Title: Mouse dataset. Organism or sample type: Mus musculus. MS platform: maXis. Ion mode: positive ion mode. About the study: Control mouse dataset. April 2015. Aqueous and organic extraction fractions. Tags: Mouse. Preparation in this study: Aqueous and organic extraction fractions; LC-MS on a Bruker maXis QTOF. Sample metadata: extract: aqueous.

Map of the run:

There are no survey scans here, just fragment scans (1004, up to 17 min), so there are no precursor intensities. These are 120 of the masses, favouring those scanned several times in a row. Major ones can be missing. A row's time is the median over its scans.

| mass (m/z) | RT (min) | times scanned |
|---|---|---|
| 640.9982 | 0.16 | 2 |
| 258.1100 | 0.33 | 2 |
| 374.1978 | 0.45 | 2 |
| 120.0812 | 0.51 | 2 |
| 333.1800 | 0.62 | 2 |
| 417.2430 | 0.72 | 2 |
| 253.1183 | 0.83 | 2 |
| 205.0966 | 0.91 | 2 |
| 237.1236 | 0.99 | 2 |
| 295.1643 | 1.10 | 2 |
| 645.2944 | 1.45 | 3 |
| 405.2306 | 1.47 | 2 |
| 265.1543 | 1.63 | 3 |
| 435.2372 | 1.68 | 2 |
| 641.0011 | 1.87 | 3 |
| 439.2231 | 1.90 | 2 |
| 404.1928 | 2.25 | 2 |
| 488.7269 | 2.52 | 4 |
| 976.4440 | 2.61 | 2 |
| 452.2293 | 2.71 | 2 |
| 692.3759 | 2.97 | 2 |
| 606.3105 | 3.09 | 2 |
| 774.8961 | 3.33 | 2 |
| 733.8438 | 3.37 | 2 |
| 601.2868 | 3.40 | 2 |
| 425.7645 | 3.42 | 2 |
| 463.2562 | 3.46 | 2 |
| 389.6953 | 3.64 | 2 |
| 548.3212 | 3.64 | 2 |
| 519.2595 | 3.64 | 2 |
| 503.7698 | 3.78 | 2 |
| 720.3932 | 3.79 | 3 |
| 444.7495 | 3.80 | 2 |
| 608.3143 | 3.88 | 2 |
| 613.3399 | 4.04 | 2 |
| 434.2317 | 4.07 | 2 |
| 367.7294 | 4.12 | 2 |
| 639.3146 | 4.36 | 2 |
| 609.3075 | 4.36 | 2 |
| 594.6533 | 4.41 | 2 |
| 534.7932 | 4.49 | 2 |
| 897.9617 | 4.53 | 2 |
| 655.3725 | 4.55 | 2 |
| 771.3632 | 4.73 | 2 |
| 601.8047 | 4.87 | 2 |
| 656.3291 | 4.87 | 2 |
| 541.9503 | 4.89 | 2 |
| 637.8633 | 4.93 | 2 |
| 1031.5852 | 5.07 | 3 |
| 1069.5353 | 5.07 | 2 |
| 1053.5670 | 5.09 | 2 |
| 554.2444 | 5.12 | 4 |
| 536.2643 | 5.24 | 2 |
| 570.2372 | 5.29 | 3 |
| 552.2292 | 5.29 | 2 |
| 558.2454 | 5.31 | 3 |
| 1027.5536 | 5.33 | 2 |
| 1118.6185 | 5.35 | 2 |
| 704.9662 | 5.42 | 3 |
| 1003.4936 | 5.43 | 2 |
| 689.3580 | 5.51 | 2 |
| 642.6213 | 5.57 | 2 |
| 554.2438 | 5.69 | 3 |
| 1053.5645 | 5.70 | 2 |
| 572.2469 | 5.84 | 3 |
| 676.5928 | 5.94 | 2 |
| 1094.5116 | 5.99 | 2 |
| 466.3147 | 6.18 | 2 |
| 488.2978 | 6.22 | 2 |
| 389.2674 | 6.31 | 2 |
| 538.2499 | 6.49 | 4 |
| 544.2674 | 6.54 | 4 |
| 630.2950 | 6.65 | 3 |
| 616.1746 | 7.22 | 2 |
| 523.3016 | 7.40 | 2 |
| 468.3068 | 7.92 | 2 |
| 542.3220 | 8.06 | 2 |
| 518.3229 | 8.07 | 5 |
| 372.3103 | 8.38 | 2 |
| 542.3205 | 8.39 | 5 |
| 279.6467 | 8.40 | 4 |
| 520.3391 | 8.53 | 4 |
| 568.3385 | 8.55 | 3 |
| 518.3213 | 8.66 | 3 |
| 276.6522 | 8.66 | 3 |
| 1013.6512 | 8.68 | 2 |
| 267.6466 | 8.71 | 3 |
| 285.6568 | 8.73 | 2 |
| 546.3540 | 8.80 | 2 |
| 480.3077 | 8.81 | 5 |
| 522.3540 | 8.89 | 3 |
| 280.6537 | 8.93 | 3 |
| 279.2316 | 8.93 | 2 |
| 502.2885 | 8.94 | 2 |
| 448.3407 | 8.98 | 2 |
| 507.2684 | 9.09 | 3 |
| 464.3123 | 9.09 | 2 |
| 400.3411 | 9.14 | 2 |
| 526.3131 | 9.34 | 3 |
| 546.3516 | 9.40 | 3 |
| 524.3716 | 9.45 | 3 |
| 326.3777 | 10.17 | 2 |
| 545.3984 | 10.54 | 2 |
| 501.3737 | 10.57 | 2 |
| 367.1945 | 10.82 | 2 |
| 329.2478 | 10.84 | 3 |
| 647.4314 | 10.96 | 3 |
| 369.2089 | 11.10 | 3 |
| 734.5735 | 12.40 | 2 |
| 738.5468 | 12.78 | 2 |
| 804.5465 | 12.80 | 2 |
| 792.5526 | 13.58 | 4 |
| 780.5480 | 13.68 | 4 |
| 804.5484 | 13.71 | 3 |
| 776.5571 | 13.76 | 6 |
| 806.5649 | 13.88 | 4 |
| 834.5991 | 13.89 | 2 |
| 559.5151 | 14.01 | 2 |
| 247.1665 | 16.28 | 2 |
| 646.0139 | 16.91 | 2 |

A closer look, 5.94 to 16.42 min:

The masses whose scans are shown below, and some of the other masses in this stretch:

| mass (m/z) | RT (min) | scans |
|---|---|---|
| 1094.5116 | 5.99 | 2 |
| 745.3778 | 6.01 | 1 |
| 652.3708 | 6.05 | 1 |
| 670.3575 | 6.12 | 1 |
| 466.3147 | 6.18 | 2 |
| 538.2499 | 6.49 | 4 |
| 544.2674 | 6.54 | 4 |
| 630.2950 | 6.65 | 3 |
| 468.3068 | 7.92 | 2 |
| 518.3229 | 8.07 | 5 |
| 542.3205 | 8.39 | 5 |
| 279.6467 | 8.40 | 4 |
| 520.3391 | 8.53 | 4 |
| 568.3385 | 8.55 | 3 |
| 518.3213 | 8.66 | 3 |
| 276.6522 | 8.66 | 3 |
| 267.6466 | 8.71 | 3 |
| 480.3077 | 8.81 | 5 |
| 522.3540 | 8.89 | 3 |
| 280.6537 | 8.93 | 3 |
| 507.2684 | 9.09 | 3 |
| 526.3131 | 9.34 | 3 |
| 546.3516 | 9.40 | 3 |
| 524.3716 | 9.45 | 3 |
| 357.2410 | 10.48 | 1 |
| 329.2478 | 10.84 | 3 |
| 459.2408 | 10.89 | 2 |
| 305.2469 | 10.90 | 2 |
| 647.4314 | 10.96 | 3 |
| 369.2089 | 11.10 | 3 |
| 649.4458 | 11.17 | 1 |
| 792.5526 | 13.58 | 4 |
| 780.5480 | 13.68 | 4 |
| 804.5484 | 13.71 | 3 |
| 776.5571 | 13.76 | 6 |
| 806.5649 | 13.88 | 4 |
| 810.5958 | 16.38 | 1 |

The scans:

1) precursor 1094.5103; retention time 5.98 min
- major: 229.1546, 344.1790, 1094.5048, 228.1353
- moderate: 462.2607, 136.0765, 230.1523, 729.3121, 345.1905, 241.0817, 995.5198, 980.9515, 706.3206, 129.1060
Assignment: Formula: undetermined. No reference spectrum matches.

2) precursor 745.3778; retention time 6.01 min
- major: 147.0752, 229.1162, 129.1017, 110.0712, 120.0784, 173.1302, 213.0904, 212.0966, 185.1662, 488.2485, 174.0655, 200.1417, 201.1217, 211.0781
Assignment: By mass alone: 147.0752 C5H11N2O3+. Formula: undetermined. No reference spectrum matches.

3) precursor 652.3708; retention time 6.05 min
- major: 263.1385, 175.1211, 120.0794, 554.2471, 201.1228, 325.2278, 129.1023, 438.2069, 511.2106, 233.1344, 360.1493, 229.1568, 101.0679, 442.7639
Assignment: Formula: undetermined. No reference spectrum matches.

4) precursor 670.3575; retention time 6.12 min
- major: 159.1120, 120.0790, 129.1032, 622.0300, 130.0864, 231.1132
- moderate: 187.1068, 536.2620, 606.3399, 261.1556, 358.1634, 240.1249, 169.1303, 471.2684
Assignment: Precursor loses CH2O2 + H2O to 606.3399. By mass alone: 130.0864 C6H12NO2+. Formula: undetermined. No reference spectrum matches.

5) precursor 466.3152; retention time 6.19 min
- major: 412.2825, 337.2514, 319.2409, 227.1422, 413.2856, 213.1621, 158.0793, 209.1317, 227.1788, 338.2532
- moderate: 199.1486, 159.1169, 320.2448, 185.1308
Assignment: glycocholic acid, C26H43NO6, [M+H]+, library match (level 2). SMILES CC(CCC(=O)NCC(=O)O)C1CCC2C3C(O)CC4CC(O)CCC4(C)C3CC(O)C12C Stereochemistry is not determined.
Annotated peaks:
- m/z 412.2825 C26H38NO3+ (loss of 3 H2O)
- m/z 337.2514 C24H33O+
- m/z 319.2409 C24H31+
- m/z 227.1788 C17H23+
- m/z 227.1422 C16H19O+
- m/z 213.1621 C16H21+
- m/z 209.1317 C16H17+
- m/z 199.1486 C15H19+
- m/z 185.1308 C14H17+
- m/z 159.1169 C12H15+

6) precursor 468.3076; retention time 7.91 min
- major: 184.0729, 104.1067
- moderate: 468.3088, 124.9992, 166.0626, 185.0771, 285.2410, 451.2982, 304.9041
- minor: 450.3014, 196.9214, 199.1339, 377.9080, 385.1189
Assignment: Fragments are those of a lysophosphatidylcholine. Mass fits LPC 14:0, C22H46NO7P, as [M+H]+.
Annotated peaks:
- m/z 468.3088 precursor
- m/z 285.2410 C17H33O3+
- m/z 184.0729 C5H15NO4P+
- m/z 166.0626 C5H13NO3P+
- m/z 124.9992 C2H6O4P+
- m/z 104.1067 C5H14NO+

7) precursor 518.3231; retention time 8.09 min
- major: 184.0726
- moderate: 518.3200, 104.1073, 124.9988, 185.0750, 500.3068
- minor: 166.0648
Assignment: lysophosphatidylcholine; LPC 18:3; C26H48NO7P; [M+H]+. The chain is known only by its carbons and double bonds.
Annotated peaks:
- m/z 518.3200 precursor
- m/z 184.0726 C5H15NO4P+
- m/z 166.0648 C12H8N+
- m/z 124.9988 C2H6O4P+
- m/z 104.1073 C5H14NO+

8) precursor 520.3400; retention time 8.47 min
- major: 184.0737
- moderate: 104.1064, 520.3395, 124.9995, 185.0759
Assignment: LPC 18:2, C26H50NO7P, [M+H]+; lysophosphatidylcholine by its class-specific fragments. Double-bond position and branching are not determined.
Annotated peaks:
- m/z 520.3395 precursor
- m/z 184.0737 C5H15NO4P+
- m/z 124.9995 C2H6O4P+
- m/z 104.1064 C5H14NO+

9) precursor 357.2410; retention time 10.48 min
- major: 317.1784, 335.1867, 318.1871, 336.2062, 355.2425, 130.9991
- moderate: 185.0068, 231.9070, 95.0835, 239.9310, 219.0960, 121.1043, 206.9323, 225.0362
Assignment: Best ion formula, uncertain: C23H33O3+. Much of the strong signal is not assigned to this ion.

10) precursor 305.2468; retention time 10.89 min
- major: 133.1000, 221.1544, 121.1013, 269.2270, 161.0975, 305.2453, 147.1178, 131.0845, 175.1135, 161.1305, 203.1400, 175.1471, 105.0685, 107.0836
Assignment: Composition C20H33O2+; not identified further.

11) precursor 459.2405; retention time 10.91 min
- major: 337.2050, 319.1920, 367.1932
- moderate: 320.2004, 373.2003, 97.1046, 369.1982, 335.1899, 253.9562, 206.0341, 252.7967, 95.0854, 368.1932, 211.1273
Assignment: By mass alone: 95.0854 C7H11+. Formula: undetermined. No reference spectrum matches.

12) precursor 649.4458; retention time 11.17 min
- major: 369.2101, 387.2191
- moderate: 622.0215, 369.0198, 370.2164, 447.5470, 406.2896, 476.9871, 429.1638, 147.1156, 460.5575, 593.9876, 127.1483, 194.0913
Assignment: By mass alone: 147.1156 C11H15+, 127.1483 C9H19+. Formula: undetermined. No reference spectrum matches.

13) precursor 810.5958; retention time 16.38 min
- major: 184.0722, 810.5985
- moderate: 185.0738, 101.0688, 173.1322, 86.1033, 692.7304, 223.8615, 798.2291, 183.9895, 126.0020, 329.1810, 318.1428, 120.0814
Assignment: C46H85NO8P+; most likely C46H84NO8P as [M+H]+. No structure assigned. Confidence 0.76. Likely class: Glycerophospholipids.
Annotated peaks:
- m/z 810.5985 precursor
- m/z 184.0722 C5H15NO4P+
- m/z 173.1322 C13H17+

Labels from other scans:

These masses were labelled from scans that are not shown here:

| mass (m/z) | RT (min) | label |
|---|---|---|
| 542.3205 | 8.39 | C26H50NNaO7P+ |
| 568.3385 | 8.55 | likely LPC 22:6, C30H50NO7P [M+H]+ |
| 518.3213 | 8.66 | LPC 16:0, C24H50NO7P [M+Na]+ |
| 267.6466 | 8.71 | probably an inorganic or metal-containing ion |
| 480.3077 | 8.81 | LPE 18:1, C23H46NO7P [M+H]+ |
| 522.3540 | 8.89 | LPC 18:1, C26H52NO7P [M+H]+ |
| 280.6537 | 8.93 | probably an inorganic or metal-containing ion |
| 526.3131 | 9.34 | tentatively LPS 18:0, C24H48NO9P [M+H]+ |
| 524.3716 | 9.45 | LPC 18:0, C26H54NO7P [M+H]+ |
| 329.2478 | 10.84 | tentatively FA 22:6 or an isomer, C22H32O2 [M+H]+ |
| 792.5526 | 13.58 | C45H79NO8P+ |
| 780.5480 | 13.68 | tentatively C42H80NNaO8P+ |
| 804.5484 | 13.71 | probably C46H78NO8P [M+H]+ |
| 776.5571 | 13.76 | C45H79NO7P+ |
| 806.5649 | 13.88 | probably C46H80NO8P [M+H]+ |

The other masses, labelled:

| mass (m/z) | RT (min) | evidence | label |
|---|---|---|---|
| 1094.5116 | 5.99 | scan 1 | unknown |
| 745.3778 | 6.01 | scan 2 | unknown |
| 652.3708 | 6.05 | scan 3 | unknown |
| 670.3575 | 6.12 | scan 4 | unknown |
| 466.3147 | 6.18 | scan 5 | putatively glycocholic acid, C26H43NO6 [M+H]+ |
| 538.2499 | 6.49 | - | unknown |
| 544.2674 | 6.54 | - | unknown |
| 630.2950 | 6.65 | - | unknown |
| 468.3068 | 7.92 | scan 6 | LPC 14:0, C22H46NO7P [M+H]+ |
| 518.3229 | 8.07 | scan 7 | LPC 18:3, C26H48NO7P [M+H]+ |
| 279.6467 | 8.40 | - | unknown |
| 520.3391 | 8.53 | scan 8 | LPC 18:2, C26H50NO7P [M+H]+ |
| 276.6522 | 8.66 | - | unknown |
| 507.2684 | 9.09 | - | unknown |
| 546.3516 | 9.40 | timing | probably [M+Na]+ of the molecule that gives 524.3716 (LPC 18:0) |
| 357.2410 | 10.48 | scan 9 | tentatively C23H33O3+ (the spectrum may be mixed) |
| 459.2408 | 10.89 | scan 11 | unknown |
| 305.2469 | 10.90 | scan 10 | probably C20H33O2+ |
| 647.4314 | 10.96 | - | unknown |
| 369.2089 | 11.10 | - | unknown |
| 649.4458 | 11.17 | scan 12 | unknown |
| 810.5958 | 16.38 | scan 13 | probably C46H84NO8P [M+H]+ |

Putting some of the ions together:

- At 9.45 min, 2 masses probably come from one molecule, LPC 18:0 (C26H54NO7P): 524.3716 [M+H]+ and 546.3516 [M+Na]+.